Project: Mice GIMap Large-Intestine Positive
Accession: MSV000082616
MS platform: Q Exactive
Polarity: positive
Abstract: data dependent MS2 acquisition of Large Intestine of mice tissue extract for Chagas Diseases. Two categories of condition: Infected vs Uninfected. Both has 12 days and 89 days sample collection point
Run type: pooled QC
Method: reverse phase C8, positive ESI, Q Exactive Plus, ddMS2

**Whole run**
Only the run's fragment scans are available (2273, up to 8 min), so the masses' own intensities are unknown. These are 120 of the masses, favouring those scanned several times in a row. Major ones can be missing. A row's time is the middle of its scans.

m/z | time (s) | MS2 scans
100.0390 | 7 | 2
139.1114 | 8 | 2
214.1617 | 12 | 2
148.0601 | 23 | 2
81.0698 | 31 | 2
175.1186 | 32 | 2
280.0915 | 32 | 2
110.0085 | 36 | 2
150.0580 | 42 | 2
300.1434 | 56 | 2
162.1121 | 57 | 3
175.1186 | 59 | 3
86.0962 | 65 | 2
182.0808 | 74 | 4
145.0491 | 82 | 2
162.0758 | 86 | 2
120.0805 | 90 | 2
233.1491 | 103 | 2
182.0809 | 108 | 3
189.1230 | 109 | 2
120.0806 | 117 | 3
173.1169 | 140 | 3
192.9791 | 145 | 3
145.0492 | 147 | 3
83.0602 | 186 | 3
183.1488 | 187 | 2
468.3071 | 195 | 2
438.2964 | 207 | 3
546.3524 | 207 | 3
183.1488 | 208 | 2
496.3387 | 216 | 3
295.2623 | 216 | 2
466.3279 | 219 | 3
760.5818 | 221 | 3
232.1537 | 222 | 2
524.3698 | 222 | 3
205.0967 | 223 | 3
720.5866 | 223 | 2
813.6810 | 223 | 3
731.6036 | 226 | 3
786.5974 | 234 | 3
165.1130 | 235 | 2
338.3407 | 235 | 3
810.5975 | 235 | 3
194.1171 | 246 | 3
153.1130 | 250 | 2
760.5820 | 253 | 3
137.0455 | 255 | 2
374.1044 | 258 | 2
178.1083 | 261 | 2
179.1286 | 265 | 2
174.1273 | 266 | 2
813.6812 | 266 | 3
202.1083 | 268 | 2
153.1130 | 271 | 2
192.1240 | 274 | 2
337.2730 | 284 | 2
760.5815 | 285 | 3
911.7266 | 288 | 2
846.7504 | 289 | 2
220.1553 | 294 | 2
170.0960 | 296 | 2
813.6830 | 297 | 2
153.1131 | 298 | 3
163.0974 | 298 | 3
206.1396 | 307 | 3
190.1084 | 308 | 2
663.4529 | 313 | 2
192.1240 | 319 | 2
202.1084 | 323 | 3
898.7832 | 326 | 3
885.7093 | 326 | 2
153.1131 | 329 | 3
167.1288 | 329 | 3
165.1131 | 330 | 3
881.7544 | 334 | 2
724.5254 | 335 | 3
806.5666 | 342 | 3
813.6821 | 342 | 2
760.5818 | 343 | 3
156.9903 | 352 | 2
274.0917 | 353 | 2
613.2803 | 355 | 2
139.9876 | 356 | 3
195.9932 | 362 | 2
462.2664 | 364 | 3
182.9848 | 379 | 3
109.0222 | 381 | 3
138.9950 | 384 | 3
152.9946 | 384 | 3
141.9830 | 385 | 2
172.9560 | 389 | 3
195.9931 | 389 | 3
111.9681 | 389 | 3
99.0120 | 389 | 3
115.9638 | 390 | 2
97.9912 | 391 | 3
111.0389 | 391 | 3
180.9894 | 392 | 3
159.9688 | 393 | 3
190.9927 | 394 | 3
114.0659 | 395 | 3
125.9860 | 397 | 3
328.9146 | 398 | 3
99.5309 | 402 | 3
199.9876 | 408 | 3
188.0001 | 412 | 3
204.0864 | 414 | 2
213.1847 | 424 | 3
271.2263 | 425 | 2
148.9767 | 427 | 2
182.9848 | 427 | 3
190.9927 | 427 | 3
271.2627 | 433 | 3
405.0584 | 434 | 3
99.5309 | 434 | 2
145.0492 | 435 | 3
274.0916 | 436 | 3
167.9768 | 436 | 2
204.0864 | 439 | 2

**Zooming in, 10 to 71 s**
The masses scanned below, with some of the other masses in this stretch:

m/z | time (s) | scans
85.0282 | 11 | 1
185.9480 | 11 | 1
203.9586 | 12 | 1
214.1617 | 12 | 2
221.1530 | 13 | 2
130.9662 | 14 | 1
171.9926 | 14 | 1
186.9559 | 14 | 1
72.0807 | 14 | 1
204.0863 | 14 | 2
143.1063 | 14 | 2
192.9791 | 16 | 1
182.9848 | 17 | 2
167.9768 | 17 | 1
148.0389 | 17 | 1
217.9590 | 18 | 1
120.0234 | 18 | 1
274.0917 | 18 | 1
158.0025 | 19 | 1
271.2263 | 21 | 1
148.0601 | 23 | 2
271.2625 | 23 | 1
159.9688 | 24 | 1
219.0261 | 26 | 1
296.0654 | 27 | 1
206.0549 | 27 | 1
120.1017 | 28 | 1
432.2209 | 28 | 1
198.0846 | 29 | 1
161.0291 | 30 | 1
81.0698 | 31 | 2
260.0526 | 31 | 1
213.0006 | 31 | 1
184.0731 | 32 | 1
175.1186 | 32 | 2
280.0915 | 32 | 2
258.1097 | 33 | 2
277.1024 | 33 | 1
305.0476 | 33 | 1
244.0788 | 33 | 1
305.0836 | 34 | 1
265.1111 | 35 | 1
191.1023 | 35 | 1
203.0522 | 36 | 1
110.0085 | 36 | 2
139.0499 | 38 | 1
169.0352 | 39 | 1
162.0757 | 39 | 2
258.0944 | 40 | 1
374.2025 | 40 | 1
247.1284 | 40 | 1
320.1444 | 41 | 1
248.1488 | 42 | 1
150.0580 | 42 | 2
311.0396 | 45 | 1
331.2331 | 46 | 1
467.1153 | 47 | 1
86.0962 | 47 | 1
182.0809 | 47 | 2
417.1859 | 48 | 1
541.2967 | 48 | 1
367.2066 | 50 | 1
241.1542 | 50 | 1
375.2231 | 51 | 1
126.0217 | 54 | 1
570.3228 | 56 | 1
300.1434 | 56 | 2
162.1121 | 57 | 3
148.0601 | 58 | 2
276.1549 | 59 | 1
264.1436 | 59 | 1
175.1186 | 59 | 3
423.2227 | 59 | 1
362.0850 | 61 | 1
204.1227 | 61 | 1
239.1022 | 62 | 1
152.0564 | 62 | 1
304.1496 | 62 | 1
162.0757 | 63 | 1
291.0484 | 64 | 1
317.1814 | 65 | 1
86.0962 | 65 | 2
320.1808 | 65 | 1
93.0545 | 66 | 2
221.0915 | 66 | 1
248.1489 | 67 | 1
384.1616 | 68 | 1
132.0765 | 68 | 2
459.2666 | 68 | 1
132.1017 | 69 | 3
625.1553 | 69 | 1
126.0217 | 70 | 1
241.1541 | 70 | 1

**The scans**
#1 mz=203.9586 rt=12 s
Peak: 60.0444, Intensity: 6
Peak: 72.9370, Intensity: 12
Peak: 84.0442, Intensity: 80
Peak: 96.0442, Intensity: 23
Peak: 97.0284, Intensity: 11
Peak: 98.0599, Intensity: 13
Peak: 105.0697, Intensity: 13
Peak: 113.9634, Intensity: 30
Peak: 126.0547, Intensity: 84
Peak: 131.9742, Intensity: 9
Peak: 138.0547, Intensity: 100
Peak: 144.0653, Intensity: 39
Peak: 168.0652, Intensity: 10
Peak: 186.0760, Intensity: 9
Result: No formula scored well. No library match.

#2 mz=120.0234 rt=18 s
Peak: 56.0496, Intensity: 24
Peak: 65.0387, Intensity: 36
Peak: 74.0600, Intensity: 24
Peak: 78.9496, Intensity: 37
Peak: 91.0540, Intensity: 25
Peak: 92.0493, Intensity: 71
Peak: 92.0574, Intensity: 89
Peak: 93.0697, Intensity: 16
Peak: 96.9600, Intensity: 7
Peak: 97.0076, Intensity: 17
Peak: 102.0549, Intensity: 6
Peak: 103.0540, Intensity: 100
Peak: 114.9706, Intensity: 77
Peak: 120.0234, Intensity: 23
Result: No formula scored well. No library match.

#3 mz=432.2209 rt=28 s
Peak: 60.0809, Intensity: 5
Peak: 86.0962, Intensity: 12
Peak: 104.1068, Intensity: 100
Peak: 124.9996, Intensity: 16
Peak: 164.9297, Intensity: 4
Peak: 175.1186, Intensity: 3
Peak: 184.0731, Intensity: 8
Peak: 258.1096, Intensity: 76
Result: Small ions: 104.1068 C5H14NO+, 86.0962 C5H12N+, 60.0809 C3H10N+. No formula scored well. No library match.

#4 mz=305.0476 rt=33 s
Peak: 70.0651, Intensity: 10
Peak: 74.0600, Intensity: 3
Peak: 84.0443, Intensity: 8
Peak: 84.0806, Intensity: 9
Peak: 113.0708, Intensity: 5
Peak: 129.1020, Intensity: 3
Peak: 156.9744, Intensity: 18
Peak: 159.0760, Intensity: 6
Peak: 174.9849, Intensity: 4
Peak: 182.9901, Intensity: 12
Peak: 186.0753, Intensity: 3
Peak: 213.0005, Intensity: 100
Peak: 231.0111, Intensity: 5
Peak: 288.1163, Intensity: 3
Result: Small ions: 84.0806 C5H10N+, 84.0443 C4H6NO+, 70.0651 C4H8N+. No formula scored well. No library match.

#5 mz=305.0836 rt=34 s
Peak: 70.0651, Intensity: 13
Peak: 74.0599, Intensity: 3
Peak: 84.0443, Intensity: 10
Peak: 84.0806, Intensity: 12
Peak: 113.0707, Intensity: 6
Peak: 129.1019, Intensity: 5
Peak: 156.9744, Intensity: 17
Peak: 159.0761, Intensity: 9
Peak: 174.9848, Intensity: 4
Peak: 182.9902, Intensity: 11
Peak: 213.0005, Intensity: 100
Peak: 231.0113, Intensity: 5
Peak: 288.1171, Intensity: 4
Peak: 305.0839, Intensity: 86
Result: Small ions: 159.0761 C6H11N2O3+, 113.0707 C5H9N2O+, 84.0806 C5H10N+, 84.0443 C4H6NO+, 70.0651 C4H8N+. No formula scored well. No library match.

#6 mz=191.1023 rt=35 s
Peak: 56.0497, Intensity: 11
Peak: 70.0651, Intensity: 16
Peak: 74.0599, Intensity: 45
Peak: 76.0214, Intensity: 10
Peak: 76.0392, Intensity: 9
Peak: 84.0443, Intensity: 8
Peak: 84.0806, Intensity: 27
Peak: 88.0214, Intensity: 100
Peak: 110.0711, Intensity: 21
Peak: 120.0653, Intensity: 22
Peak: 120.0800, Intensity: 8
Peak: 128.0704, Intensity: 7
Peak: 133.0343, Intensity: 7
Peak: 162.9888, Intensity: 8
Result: Likely formula C7H14N2O4 ([M+H]+, ion C7H15N2O4+). (p = 0.89).
Possible structures for C7H14N2O4 [M+H]+ (probability): alanyl-threonine, CC(N)C(=O)NC(C(=O)O)C(C)O (0.47) | 2-(3-aminopropanoylamino)-3-hydroxybutanoic acid, CC(O)C(NC(=O)CCN)C(=O)O (0.03) | not listed (0.50)
Assigned peaks: 128.0704 C6H10NO2+ (loss of CH5NO2) | 120.0653 C4H10NO3+ (loss of C3H5NO) | 84.0806 C5H10N+ | 84.0443 C4H6NO+ | 76.0392 C2H6NO2+ | 74.0599 C3H8NO+ | 70.0651 C4H8N+ | 56.0497 C3H6N+

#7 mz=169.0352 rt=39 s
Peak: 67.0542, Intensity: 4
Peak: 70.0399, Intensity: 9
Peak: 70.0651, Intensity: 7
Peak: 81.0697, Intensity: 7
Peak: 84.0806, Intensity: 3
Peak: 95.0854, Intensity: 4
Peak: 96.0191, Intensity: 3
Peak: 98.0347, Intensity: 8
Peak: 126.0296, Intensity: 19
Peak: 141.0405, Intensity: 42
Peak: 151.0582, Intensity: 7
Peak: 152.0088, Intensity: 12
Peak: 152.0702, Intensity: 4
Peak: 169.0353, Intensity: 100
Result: [M+H]+ of C5H4N4O3; best candidate, uncertain: Uric acid, O=c1[nH]c(=O)c2[nH]c(O)nc2[nH]1. (p = 0.58).
Possible structures for C5H4N4O3 [M+H]+ (probability): Uric acid, O=c1[nH]c(=O)c2[nH]c(O)nc2[nH]1 (0.58) | 2,4-dihydro-1H-pyrazolo[4,3-d]pyrimidine-3,5,7-trione, O=c1[nH]c(=O)c2[nH][nH]c(=O)c2[nH]1 (0.04) | not listed (0.38)
Assigned peaks: 169.0353 C5H5N4O3+ (precursor) | 141.0405 C4H5N4O2+ (loss of CO) | 126.0296 C4H4N3O2+ (loss of HNCO) | 98.0347 C3H4N3O+ (loss of C2HNO2) | 96.0191 C3H2N3O+ (loss of C2H3NO2)

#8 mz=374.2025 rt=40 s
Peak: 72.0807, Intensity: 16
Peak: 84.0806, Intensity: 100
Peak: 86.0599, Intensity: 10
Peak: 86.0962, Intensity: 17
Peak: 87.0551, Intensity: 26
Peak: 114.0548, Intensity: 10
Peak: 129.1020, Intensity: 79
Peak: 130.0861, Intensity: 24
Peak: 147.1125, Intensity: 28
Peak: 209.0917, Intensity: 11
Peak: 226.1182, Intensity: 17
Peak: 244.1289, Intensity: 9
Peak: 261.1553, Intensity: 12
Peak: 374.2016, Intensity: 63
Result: Likely formula C15H27N5O6 ([M+H]+, ion C15H28N5O6+). (p = 0.84).
Assigned peaks: 374.2016 C15H28N5O6+ (precursor) | 261.1553 C10H21N4O4+ | 244.1289 C10H18N3O4+ | 226.1182 C10H16N3O3+ | 209.0917 C10H13N2O3+ | 147.1125 C6H15N2O2+ | 130.0861 C6H12NO2+ | 129.1020 C6H13N2O+ | 114.0548 C5H8NO2+ | 87.0551 C3H7N2O+ | 86.0962 C5H12N+ | 86.0599 C4H8NO+ | 84.0806 C5H10N+ | 72.0807 C4H10N+

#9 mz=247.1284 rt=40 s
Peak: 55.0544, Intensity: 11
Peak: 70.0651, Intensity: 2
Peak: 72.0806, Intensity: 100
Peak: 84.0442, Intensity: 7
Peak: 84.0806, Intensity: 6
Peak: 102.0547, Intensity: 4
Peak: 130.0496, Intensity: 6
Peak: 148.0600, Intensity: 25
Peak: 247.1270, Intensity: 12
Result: [M+H]+, C10H18N2O5, CC(C)C(N)C(=O)NC(CCC(=O)O)C(=O)O, Val-Glu [level 2].
Assigned peaks: 247.1270 C10H19N2O5+ (precursor) | 148.0600 C5H10NO4+ (piece *NC(CCC(=O)O)C(=O)O) | 130.0496 C5H8NO3+ | 102.0547 C4H8NO2+ | 84.0442 C4H6NO+ | 72.0806 C4H10N+ valine immonium | 55.0544 C4H7+

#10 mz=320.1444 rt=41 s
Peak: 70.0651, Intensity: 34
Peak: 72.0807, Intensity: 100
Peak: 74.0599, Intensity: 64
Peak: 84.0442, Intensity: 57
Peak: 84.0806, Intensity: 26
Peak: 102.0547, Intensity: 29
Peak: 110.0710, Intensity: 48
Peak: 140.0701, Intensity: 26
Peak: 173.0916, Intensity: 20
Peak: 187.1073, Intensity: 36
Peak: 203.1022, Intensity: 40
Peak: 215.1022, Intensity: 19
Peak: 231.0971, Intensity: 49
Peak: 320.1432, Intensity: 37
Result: Likely formula C12H21N3O7 ([M+H]+, ion C12H22N3O7+). (p = 0.99).
Assigned peaks: 320.1432 C12H22N3O7+ (precursor) | 231.0971 C9H15N2O5+ (loss of C3H7NO2) | 215.1022 C9H15N2O4+ | 203.1022 C8H15N2O4+ | 187.1073 C8H15N2O3+ | 173.0916 C7H13N2O3+ | 140.0701 C7H10NO2+ | 110.0710 C5H8N3+ | 102.0547 C4H8NO2+ | 84.0806 C5H10N+ | 84.0442 C4H6NO+ | 74.0599 C3H8NO+ | 72.0807 C4H10N+ | 70.0651 C4H8N+

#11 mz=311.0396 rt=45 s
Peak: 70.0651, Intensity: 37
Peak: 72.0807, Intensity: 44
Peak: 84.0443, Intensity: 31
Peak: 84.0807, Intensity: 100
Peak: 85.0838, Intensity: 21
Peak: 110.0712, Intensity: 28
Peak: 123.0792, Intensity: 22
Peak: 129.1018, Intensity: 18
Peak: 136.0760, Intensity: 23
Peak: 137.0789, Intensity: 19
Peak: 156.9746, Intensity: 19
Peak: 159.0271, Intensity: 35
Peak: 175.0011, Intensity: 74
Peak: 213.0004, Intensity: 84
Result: Small ions: 110.0712 C5H8N3+, 84.0807 C5H10N+, 84.0443 C4H6NO+, 72.0807 C4H10N+, 70.0651 C4H8N+. No formula scored well. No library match.

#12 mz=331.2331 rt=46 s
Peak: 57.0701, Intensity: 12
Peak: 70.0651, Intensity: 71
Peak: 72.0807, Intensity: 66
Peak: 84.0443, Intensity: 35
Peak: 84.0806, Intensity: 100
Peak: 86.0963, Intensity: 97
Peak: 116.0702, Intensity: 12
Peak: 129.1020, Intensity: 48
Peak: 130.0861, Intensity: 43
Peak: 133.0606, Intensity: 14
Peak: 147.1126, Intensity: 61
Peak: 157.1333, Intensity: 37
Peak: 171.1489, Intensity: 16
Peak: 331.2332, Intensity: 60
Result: Tentatively isoleucylalanyllysine, CCC(C)C(N)C(=O)NC(C)C(=O)NC(CCCCN)C(=O)O or a related isomer (C15H30N4O4, [M+H]+). (p = 0.52). Likely class: Polypeptides.
Possible structures for C15H30N4O4 [M+H]+ (probability): isoleucylalanyllysine, CCC(C)C(N)C(=O)NC(C)C(=O)NC(CCCCN)C(=O)O (0.18) | not listed (0.82)
Assigned peaks: 331.2332 C15H31N4O4+ (precursor) | 171.1489 C9H19N2O+ | 157.1333 C8H17N2O+ | 147.1126 C6H15N2O2+ | 133.0606 C4H9N2O3+ | 130.0861 C6H12NO2+ | 129.1020 C6H13N2O+ | 116.0702 C5H10NO2+ | 86.0963 C5H12N+ | 84.0806 C5H10N+ | 84.0443 C4H6NO+ | 72.0807 C4H10N+ | 70.0651 C4H8N+ | 57.0701 C4H9+

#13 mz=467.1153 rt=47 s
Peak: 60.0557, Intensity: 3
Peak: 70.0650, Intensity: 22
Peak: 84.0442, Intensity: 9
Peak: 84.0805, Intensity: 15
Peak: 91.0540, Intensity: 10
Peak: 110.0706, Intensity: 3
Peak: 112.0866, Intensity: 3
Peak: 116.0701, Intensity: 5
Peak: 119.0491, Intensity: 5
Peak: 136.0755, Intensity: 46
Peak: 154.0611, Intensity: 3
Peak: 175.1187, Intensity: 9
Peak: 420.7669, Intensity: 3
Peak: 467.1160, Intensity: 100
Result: Small ions: 154.0611 C6H8N3O2+, 136.0755 C8H10NO+, 116.0701 C5H10NO2+, 112.0866 C5H10N3+, 110.0706 C5H8N3+, 91.0540 C7H7+, 84.0805 C5H10N+, 84.0442 C4H6NO+, 70.0650 C4H8N+. Candidate ion formulas, none certain: C18H23N6O5S2+ 0.12. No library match.

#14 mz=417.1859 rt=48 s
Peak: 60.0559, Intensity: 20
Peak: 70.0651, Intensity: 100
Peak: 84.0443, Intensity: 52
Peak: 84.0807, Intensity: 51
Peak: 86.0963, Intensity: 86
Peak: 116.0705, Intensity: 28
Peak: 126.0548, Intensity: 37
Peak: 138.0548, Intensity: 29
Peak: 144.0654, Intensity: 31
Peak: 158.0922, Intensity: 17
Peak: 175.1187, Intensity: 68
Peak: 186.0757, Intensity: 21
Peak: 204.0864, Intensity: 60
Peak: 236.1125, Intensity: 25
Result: Small ions: 158.0922 C6H12N3O2+, 144.0654 C6H10NO3+, 138.0548 C7H8NO2+, 126.0548 C6H8NO2+, 116.0705 C5H10NO2+, 86.0963 C5H12N+, 84.0807 C5H10N+, 84.0443 C4H6NO+, 70.0651 C4H8N+. No formula scored well. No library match.

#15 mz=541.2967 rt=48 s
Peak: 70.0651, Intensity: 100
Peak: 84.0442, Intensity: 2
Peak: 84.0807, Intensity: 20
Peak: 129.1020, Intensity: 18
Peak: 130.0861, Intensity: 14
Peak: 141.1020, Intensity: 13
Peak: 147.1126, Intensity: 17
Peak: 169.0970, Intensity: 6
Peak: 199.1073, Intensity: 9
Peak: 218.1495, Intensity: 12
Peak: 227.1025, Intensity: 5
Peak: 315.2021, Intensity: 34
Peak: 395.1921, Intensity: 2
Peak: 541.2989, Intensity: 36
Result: Likely formula C24H40N6O8 ([M+H]+, ion C24H41N6O8+). (p = 1.00). Likely class: Polypeptides.
Possible structures for C24H40N6O8 [M+H]+ (probability): CC(NC(=O)C1CCCN1C(=O)C(CCC(=O)O)NC(=O)C1CCCN1)C(=O)NC(CCCCN)C(=O)O (in silico) (0.22) | not listed (0.78)
Assigned peaks: 541.2989 C24H41N6O8+ (precursor) | 315.2021 C14H27N4O4+ | 227.1025 C10H15N2O4+ | 218.1495 C9H20N3O3+ | 199.1073 C9H15N2O3+ | 169.0970 C8H13N2O2+ | 147.1126 C6H15N2O2+ | 141.1020 C7H13N2O+ | 130.0861 C6H12NO2+ | 129.1020 C6H13N2O+ | 84.0807 C5H10N+ | 70.0651 C4H8N+

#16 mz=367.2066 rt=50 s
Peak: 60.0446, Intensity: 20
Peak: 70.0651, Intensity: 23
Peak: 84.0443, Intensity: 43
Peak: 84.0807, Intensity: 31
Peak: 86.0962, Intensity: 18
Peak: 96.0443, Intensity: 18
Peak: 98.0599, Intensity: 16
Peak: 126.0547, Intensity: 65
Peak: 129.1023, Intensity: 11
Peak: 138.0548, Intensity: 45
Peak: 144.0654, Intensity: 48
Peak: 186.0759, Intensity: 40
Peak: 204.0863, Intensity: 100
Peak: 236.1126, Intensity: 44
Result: Candidate ion formulas, none certain: C15H31N2O8+ 0.53. If C15H31N2O8+: assigned ions: 236.1126 C9H18NO6+, 204.0863 C8H14NO5+, 186.0759 C8H12NO4+, 144.0654 C6H10NO3+, 138.0548 C7H8NO2+, 129.1023 C6H13N2O+, 126.0547 C6H8NO2+, 98.0599 C5H8NO+, 96.0443 C5H6NO+, 86.0962 C5H12N+, 84.0807 C5H10N+, 84.0443 C4H6NO+, 70.0651 C4H8N+, 60.0446 C2H6NO+. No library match.

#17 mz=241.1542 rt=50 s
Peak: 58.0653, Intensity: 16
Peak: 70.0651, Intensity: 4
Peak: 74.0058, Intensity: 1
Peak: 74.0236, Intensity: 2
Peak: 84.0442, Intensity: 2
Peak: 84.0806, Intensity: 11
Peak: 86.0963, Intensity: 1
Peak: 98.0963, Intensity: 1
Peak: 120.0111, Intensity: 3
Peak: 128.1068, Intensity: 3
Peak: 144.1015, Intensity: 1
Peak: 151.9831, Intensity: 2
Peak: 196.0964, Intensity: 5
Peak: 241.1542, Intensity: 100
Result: Composition C12H21N2O3+; not identified further. (p = 1.00). Likely class: Carboxylic acids and derivatives.
Assigned peaks: 241.1542 C12H21N2O3+ (precursor) | 196.0964 C10H14NO3+ (loss of C2H7N) | 144.1015 C7H14NO2+ (loss of C5H7NO) | 128.1068 C7H14NO+ | 98.0963 C6H12N+ | 86.0963 C5H12N+ | 84.0806 C5H10N+ | 84.0442 C4H6NO+ | 74.0236 C2H4NO2+ | 70.0651 C4H8N+ | 58.0653 C3H8N+

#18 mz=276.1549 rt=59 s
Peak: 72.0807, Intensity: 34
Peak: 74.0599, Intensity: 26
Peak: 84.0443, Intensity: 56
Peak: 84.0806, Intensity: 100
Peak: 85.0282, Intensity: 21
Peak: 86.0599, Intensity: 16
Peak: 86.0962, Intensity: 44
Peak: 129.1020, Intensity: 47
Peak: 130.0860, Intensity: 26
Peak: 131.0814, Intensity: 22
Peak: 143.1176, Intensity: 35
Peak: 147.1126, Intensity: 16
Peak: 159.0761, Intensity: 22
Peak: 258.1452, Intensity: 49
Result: Likely formula C11H21N3O5 ([M+H]+, ion C11H22N3O5+). (p = 0.97). Likely class: Carboxylic acids and derivatives.
Possible structures for C11H21N3O5 [M+H]+ (probability): gamma-Glutamyllysine, NCCCCC(NC(=O)CCC(N)C(=O)O)C(=O)O (0.04) | lysylglutamic acid, NCCCCC(N)C(=O)NC(CCC(=O)O)C(=O)O (0.04) | H-Glu-Lys-OH, NCCCCC(NC(=O)C(N)CCC(=O)O)C(=O)O (0.03) | not listed (0.89)
Assigned peaks: 258.1452 C11H20N3O4+ (loss of H2O) | 159.0761 C6H11N2O3+ | 147.1126 C6H15N2O2+ | 143.1176 C7H15N2O+ | 131.0814 C5H11N2O2+ | 130.0860 C6H12NO2+ | 129.1020 C6H13N2O+ | 86.0962 C5H12N+ | 86.0599 C4H8NO+ | 85.0282 C4H5O2+ | 84.0806 C5H10N+ | 84.0443 C4H6NO+ | 74.0599 C3H8NO+ | 72.0807 C4H10N+

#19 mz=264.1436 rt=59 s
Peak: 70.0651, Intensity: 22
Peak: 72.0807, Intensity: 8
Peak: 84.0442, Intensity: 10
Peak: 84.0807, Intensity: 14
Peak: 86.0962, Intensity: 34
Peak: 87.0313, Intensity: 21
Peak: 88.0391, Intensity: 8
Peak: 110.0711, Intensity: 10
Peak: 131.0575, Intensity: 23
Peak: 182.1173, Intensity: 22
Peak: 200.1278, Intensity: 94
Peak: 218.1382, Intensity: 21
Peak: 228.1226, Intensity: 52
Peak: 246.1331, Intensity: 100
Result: Likely formula C11H21NO6 ([M+H]+, ion C11H22NO6+). (p = 0.99).
Possible structures for C11H21NO6 [M+H]+ (probability): CC(C)CC(NCC(=O)C(O)C(O)CO)C(=O)O (0.42) | CC(C)CC(NCC1(O)OCC(O)C1O)C(=O)O (in silico) (0.06) | CCC(C)C(NCC(=O)C(O)C(O)CO)C(=O)O (0.04) | not listed (0.48)
Assigned peaks: 246.1331 C11H20NO5+ (loss of H2O) | 228.1226 C11H18NO4+ (loss of 2 H2O) | 218.1382 C10H20NO4+ (loss of CH2O2) | 200.1278 C10H18NO3+ (loss of CH2O2 + H2O) | 182.1173 C10H16NO2+ | 88.0391 C3H6NO2+ | 86.0962 C5H12N+ | 84.0807 C5H10N+ | 84.0442 C4H6NO+ | 72.0807 C4H10N+ | 70.0651 C4H8N+

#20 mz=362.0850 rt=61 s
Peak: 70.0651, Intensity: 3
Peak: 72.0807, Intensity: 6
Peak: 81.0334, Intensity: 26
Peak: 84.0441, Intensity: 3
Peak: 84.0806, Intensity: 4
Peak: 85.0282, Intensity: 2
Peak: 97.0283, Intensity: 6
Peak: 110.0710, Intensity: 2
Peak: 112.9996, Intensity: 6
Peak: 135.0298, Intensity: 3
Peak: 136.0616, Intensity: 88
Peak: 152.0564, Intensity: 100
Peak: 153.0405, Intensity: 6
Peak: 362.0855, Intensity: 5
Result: Tentative composition C11H17N5O7P+. (p = 0.57).
Assigned peaks: 362.0855 C11H17N5O7P+ (precursor) | 153.0405 C5H5N4O2+ | 152.0564 C5H6N5O+ | 136.0616 C5H6N5+ | 112.9996 CH6O4P+ | 97.0283 C5H5O2+ | 81.0334 C5H5O+ | 72.0807 C4H10N+

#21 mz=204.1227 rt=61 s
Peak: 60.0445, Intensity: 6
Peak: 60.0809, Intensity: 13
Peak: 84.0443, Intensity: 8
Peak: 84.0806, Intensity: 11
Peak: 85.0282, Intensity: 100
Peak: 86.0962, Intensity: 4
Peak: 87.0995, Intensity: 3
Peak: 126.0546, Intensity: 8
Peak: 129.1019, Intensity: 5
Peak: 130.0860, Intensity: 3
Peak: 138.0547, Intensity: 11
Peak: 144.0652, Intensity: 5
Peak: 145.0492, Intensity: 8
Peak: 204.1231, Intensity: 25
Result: [M+H]+ of C9H17NO4. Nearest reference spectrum Acetylcarnitine, [O-]C(=O)CC(C[N+](C)(C)C)OC(C)=O; the fit is partial, so an isomer is as likely. (Fatty Acyls).
Assigned peaks: 204.1231 C9H18NO4+ (precursor) | 145.0492 C6H9O4+ (loss of C3H9N) | 85.0282 C4H5O2+ | 84.0806 C5H10N+ | 60.0809 C3H10N+

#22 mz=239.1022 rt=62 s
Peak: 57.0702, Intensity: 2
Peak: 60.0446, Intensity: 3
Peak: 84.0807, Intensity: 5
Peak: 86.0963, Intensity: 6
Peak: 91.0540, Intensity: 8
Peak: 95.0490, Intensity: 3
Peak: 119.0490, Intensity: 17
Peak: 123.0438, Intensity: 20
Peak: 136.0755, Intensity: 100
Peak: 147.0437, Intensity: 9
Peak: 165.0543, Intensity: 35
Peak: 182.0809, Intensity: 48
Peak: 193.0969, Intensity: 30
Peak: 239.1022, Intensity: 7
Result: C11H14N2O4, seen as [M+H]+. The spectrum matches Gly-Tyr, NCC(=O)NC(Cc1ccc(O)cc1)C(=O)O (MSI level 2). Stereochemistry is not determined. (Organic acids and derivatives / Carboxylic acids and derivatives).
Assigned peaks: 239.1022 C11H15N2O4+ (precursor) | 193.0969 C10H13N2O2+ (loss of CH2O2) | 182.0809 C9H12NO3+ (piece *NC(Cc1ccc(O)cc1)C(=O)O) | 165.0543 C9H9O3+ (piece *C(Cc1ccc(O)cc1)C(=O)O) | 147.0437 C9H7O2+ (loss of C2H8N2O2) | 136.0755 C8H10NO+ tyrosine immonium | 123.0438 C7H7O2+ | 119.0490 C8H7O+ | 95.0490 C6H7O+ (piece *c1ccc(O)cc1) | 91.0540 C7H7+ benzyl/tropylium

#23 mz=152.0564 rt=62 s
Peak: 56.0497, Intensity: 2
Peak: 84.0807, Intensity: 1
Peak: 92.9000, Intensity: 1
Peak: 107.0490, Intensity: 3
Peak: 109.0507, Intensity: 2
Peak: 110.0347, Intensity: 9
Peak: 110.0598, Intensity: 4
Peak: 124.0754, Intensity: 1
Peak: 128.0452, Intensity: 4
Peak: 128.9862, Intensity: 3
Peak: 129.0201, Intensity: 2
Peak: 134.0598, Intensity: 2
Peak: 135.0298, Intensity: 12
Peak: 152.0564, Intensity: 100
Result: Composition C5H6N5O+; not identified further. (p = 1.00).
Assigned peaks: 152.0564 C5H6N5O+ (precursor) | 135.0298 C5H3N4O+ (loss of NH3) | 110.0347 C4H4N3O+ (loss of CH2N2) | 109.0507 C4H5N4+ (loss of HNCO) | 56.0497 C3H6N+ (loss of C2N4O)

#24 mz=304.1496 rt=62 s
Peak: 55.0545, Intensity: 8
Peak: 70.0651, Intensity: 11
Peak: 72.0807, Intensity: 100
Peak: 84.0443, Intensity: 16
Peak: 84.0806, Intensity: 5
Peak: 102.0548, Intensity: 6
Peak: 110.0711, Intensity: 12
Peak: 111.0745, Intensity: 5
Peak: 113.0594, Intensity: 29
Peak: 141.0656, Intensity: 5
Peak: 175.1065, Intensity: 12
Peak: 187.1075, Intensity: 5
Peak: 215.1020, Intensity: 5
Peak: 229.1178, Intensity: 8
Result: Likely formula C12H21N3O6 ([M+H]+, ion C12H22N3O6+). (p = 0.98).
Assigned peaks: 229.1178 C10H17N2O4+ (loss of C2H5NO2) | 215.1020 C9H15N2O4+ (loss of C3H7NO2) | 187.1075 C8H15N2O3+ | 175.1065 C7H15N2O3+ | 141.0656 C6H9N2O2+ | 113.0594 C6H9O2+ | 110.0711 C5H8N3+ | 102.0548 C4H8NO2+ | 84.0806 C5H10N+ | 84.0443 C4H6NO+ | 72.0807 C4H10N+ | 70.0651 C4H8N+ | 55.0545 C4H7+

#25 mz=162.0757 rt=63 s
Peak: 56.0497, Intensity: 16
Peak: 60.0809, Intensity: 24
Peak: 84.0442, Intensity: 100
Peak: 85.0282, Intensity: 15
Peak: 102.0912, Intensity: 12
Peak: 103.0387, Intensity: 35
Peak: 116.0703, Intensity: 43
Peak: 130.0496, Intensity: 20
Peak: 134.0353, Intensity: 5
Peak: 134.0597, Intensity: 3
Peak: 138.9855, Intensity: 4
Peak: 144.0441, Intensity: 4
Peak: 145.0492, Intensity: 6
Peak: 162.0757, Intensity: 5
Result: Formula C6H11NO4, ion [M+H]+. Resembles Glutamic acid gamma methyl ester (C(CC(=O)OC)C(N)C(=O)O) but not peak for peak; possibly an isomer.
Assigned peaks: 162.0757 C6H12NO4+ (precursor) | 145.0492 C6H9O4+ (loss of NH3) | 130.0496 C5H8NO3+ (loss of CH4O) | 116.0703 C5H10NO2+ (loss of CH2O2) | 103.0387 C4H7O3+ (loss of C2H5NO) | 85.0282 C4H5O2+ (loss of C2H7NO2) | 84.0442 C4H6NO+ (loss of C2H6O3) | 56.0497 C3H6N+

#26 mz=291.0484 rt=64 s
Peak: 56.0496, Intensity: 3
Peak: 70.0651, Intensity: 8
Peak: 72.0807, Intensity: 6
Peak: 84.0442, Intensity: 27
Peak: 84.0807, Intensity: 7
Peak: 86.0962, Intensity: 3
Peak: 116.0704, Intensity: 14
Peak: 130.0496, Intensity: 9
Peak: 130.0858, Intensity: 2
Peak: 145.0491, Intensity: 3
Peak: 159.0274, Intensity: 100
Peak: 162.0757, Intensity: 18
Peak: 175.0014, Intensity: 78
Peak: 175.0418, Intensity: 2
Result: Small ions: 162.0757 C6H12NO4+, 130.0496 C5H8NO3+, 116.0704 C5H10NO2+, 84.0807 C5H10N+, 84.0442 C4H6NO+, 72.0807 C4H10N+, 70.0651 C4H8N+. Candidate ion formulas, none certain: C8H12N4O6P+ 0.33. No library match.

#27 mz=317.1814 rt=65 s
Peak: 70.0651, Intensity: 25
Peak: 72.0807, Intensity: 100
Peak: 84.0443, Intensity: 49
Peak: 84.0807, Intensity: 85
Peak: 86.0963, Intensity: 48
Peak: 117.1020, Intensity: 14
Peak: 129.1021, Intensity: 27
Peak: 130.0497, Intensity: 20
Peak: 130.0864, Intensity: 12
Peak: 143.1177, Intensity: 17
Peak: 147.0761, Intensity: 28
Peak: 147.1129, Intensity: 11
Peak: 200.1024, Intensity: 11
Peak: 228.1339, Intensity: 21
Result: Likely formula C13H24N4O5 ([M+H]+, ion C13H25N4O5+). (p = 0.95).
Possible structures for C13H24N4O5 [M+H]+ (probability): Gly-Ile-Gln, CCC(C)C(NC(=O)CN)C(=O)NC(CCC(N)=O)C(=O)O (0.09) | Gly-Leu-Gln, CC(C)CC(NC(=O)CN)C(=O)NC(CCC(N)=O)C(=O)O (0.05) | Leu-Ala-Asn, CC(C)CC(N)C(=O)NC(C)C(=O)NC(CC(N)=O)C(=O)O (0.04) | not listed (0.82)
Assigned peaks: 228.1339 C10H18N3O3+ (loss of C3H7NO2) | 200.1024 C8H14N3O3+ | 147.1129 C6H15N2O2+ | 147.0761 C5H11N2O3+ | 143.1177 C7H15N2O+ | 130.0864 C6H12NO2+ | 130.0497 C5H8NO3+ | 129.1021 C6H13N2O+ | 117.1020 C5H13N2O+ | 86.0963 C5H12N+ | 84.0807 C5H10N+ | 84.0443 C4H6NO+ | 72.0807 C4H10N+ | 70.0651 C4H8N+

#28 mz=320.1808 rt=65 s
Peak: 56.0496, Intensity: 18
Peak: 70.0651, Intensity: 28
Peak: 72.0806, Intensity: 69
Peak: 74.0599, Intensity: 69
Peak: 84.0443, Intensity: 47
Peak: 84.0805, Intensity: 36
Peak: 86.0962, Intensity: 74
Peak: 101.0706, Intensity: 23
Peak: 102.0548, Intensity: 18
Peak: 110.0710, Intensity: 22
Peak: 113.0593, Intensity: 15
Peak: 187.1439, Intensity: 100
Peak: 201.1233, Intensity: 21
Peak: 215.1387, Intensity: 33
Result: Likely formula C13H25N3O6 ([M+H]+, ion C13H26N3O6+). (p = 0.99).
Assigned peaks: 215.1387 C10H19N2O3+ | 201.1233 C9H17N2O3+ | 187.1439 C9H19N2O2+ | 113.0593 C6H9O2+ | 110.0710 C5H8N3+ | 102.0548 C4H8NO2+ | 101.0706 C4H9N2O+ | 86.0962 C5H12N+ | 84.0805 C5H10N+ | 84.0443 C4H6NO+ | 74.0599 C3H8NO+ | 72.0806 C4H10N+ | 70.0651 C4H8N+ | 56.0496 C3H6N+

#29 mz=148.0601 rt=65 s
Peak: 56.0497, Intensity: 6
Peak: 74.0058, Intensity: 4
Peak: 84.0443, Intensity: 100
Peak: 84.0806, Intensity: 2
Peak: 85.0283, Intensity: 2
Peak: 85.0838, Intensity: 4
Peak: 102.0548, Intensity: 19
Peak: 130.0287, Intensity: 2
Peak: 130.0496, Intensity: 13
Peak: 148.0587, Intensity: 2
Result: Putatively glutamic acid (C5H9NO4, [M+H]+): NC(CCC(=O)O)C(=O)O. (Organic acids and derivatives > Carboxylic acids and derivatives).
Assigned peaks: 148.0587 C5H10NO4+ (precursor) | 130.0496 C5H8NO3+ (loss of H2O) | 102.0548 C4H8NO2+ (loss of CH2O2) | 85.0283 C4H5O2+ (loss of CH5NO2) | 84.0443 C4H6NO+ (loss of CH2O2 + H2O) | 56.0497 C3H6N+ (loss of C2H4O4)

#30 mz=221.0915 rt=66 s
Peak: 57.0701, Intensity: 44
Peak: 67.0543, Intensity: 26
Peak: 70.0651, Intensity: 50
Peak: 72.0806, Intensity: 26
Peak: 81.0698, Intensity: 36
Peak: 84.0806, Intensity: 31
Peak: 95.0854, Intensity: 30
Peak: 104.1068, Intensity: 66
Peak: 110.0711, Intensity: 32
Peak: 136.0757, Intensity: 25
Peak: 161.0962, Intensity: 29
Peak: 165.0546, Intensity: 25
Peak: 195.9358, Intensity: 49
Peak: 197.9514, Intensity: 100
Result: Composition C11H13N2O3+; not identified further. This ion alone may not settle the call. (p = 0.96).
Assigned peaks: 165.0546 C9H9O3+ (loss of C2H4N2) | 136.0757 C8H10NO+ (loss of C3H3NO2) | 95.0854 C7H11+ | 84.0806 C5H10N+ | 81.0698 C6H9+ | 70.0651 C4H8N+ | 67.0543 C5H7+ | 57.0701 C4H9+

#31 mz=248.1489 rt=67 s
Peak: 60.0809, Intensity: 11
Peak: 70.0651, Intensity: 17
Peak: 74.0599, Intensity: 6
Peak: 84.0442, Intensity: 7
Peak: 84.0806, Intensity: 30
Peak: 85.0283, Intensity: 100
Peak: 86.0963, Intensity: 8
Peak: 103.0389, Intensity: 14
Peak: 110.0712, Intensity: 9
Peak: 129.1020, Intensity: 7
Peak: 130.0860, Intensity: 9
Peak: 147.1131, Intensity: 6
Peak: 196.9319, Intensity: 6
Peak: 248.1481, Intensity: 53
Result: Level 3: CAR 4:0;O | C11H21NO5 | [M+H]+. The places of the oxygens and of any double bond are not determined.
Assigned peaks: 248.1481 C11H22NO5+ (precursor) | 130.0860 C6H12NO2+ | 103.0389 C4H7O3+ | 86.0963 C5H12N+ | 85.0283 C4H5O2+ | 84.0806 C5H10N+ | 84.0442 C4H6NO+ | 74.0599 C3H8NO+ | 70.0651 C4H8N+ | 60.0809 C3H10N+

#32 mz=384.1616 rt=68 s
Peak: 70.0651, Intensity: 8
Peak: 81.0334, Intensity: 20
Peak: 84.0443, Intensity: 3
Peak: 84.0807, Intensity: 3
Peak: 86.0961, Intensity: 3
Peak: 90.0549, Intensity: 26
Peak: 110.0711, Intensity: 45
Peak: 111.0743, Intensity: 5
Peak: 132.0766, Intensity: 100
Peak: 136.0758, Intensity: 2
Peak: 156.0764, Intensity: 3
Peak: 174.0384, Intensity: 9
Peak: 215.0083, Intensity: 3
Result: Small ions: 110.0711 C5H8N3+, 90.0549 C3H8NO2+, 81.0334 C5H5O+, 70.0651 C4H8N+. No formula scored well. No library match.

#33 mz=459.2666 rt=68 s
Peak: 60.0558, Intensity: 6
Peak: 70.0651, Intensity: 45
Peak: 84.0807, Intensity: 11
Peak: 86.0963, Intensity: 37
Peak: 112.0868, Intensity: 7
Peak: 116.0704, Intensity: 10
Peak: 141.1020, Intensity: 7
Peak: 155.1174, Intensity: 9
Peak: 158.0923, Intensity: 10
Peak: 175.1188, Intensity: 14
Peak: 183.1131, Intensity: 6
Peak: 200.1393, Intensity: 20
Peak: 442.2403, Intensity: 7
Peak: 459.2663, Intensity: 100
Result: Likely formula C18H34N8O6 ([M+H]+, ion C18H35N8O6+). (p = 0.95). Likely class: Polypeptides.
Possible structures for C18H34N8O6 [M+H]+ (probability): CC(C)CC(NC(=O)C(N)CC(N)=O)C(=O)NCC(=O)NC(CCCNC(=N)N)C(=O)O (in silico) (0.12) | not listed (0.88)
Assigned peaks: 459.2663 C18H35N8O6+ (precursor) | 442.2403 C18H32N7O6+ (loss of NH3) | 200.1393 C9H18N3O2+ | 183.1131 C9H15N2O2+ | 175.1188 C6H15N4O2+ | 158.0923 C6H12N3O2+ | 155.1174 C8H15N2O+ | 141.1020 C7H13N2O+ | 116.0704 C5H10NO2+ | 112.0868 C5H10N3+ | 86.0963 C5H12N+ | 84.0807 C5H10N+ | 70.0651 C4H8N+

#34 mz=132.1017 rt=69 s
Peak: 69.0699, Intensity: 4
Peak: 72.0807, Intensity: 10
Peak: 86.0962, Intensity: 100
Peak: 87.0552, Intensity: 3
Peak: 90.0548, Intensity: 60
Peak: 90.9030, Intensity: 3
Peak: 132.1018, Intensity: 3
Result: Likely formula C6H13NO2 ([M+H]+, ion C6H14NO2+). (p = 0.96). Likely class: Carboxylic acids and derivatives.
Possible structures for C6H13NO2 [M+H]+ (probability): Leucine, CC(C)CC(N)C(=O)O (0.27) | Isoleucine, CCC(C)C(N)C(=O)O (0.06) | not listed (0.67)
Assigned peaks: 132.1018 C6H14NO2+ (precursor) | 90.0548 C3H8NO2+ (loss of C3H6) | 86.0962 C5H12N+ (loss of CH2O2) | 72.0807 C4H10N+ (loss of C2H4O2) | 69.0699 C5H9+ (loss of CH5NO2)

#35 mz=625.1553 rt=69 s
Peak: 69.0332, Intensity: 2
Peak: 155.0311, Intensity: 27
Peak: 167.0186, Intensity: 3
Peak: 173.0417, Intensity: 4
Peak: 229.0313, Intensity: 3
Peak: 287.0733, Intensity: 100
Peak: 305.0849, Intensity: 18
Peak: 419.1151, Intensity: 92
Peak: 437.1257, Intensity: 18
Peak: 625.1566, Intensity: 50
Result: Likely formula C22H34O19 ([M+Na]+, ion C22H34NaO19+). (p = 0.82).
Possible structures for C22H34O19 [M+Na]+ (probability): Ribocitrin, O=C(O)CCC(CC(=O)O)(OC1OC(CO)C(OC2OC(CO)C(O)C2OC2OC(CO)C(O)C2O)C1O)C(=O)O (0.46) | O=C(O)CCC(CC(=O)O)(OC1OC(CO)C(OC2OC(CO)C(O)C2O)C1OC1OC(CO)C(O)C1O)C(=O)O (0.18) | not listed (0.36)
Assigned peaks: 625.1566 C22H34NaO19+ (precursor) | 437.1257 C15H26NaO13+ | 419.1151 C15H24NaO12+ | 287.0733 C10H16NaO8+ | 155.0311 C5H8NaO4+

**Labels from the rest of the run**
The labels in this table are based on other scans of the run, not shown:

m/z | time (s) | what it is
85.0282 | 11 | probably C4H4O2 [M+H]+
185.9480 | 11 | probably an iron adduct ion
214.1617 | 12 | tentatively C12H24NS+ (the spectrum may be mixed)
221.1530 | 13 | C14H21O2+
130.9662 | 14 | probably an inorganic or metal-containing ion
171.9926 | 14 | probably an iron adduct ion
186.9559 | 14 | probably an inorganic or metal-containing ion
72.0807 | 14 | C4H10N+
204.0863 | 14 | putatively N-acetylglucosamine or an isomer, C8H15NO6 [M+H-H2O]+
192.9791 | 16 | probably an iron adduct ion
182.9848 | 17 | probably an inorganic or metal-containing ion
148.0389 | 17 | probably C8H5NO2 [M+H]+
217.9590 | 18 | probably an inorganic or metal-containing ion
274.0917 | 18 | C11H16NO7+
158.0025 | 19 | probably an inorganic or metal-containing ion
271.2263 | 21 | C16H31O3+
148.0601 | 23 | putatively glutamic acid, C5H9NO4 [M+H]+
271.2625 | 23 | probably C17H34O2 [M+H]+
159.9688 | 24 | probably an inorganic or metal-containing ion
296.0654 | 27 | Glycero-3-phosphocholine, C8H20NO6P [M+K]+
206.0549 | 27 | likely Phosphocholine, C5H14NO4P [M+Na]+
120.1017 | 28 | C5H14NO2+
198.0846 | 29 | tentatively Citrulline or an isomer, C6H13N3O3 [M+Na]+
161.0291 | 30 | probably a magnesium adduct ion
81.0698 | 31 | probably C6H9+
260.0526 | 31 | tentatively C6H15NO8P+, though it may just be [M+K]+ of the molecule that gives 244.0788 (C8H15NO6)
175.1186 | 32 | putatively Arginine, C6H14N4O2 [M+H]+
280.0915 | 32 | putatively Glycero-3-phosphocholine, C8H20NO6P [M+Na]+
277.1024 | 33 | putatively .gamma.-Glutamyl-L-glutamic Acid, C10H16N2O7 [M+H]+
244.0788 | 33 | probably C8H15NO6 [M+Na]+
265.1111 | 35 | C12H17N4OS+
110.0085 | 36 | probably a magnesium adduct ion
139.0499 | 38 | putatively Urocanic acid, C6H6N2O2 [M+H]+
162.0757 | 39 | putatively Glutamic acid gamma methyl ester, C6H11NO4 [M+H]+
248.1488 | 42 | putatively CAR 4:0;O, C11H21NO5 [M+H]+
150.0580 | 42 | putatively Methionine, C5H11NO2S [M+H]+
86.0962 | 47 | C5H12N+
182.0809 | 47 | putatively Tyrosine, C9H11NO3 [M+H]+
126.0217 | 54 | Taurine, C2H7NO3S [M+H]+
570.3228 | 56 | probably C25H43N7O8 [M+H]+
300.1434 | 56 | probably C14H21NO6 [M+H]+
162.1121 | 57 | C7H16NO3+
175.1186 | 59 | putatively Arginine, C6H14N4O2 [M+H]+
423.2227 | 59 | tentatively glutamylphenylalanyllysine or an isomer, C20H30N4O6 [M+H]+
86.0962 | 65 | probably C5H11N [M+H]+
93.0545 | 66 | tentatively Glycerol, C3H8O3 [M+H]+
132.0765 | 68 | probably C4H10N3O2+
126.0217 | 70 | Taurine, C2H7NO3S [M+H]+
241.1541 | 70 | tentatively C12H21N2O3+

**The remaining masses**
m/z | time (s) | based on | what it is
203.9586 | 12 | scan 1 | no label
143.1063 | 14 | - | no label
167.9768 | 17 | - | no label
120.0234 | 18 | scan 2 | no label
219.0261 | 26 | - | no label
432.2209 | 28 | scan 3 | no label
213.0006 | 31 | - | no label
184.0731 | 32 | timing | probably [M+H]+ of the molecule that gives 206.0549 (likely Phosphocholine)
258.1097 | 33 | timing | probably [M+H]+ of the molecule that gives 280.0915 (putatively Glycero-3-phosphocholine)
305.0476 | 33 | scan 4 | no label
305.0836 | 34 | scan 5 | no label
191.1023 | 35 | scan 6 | probably C7H14N2O4 [M+H]+
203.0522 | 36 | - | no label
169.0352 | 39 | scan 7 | tentatively Uric acid, C5H4N4O3 [M+H]+
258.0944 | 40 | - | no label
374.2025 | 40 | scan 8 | probably C15H27N5O6 [M+H]+
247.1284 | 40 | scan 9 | putatively Val-Glu, C10H18N2O5 [M+H]+
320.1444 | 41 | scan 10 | probably C12H21N3O7 [M+H]+
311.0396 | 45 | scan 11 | no label
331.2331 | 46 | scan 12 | tentatively isoleucylalanyllysine or an isomer, C15H30N4O4 [M+H]+
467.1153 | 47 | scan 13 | no label
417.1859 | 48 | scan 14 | no label
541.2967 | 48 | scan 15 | probably C24H40N6O8 [M+H]+
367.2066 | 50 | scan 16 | no label
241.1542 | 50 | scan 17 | C12H21N2O3+
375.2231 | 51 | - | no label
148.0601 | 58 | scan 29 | putatively glutamic acid, C5H9NO4 [M+H]+
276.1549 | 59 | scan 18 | probably C11H21N3O5 [M+H]+
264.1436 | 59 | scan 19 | probably C11H21NO6 [M+H]+
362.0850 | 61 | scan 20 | tentatively C11H17N5O7P+
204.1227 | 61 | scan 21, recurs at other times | tentatively Acetylcarnitine or an isomer, C9H17NO4 [M+H]+ (perhaps background, or a peak's tail)
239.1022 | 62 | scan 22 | putatively Gly-Tyr, C11H14N2O4 [M+H]+
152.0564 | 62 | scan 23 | C5H6N5O+
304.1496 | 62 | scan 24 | probably C12H21N3O6 [M+H]+
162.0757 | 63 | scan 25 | tentatively Glutamic acid gamma methyl ester or an isomer, C6H11NO4 [M+H]+
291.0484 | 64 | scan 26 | no label
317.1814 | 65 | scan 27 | probably C13H24N4O5 [M+H]+
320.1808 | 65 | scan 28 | probably C13H25N3O6 [M+H]+
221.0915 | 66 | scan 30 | probably C11H13N2O3+
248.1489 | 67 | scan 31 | CAR 4:0;O, C11H21NO5 [M+H]+
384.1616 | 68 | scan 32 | no label
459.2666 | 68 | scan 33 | probably C18H34N8O6 [M+H]+
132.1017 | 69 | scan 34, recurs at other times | probably C6H13NO2 [M+H]+ (perhaps background, or a peak's tail)
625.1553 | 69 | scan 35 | probably C22H34O19 [M+Na]+

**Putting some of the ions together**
- At 27 s, 2 masses probably come from one molecule, likely Phosphocholine (C5H14NO4P): 206.0549 [M+Na]+ and 184.0731 [M+H]+.
- At 32 s, 2 masses probably come from one molecule, putatively Glycero-3-phosphocholine (C8H20NO6P): 280.0915 [M+Na]+ and 258.1097 [M+H]+.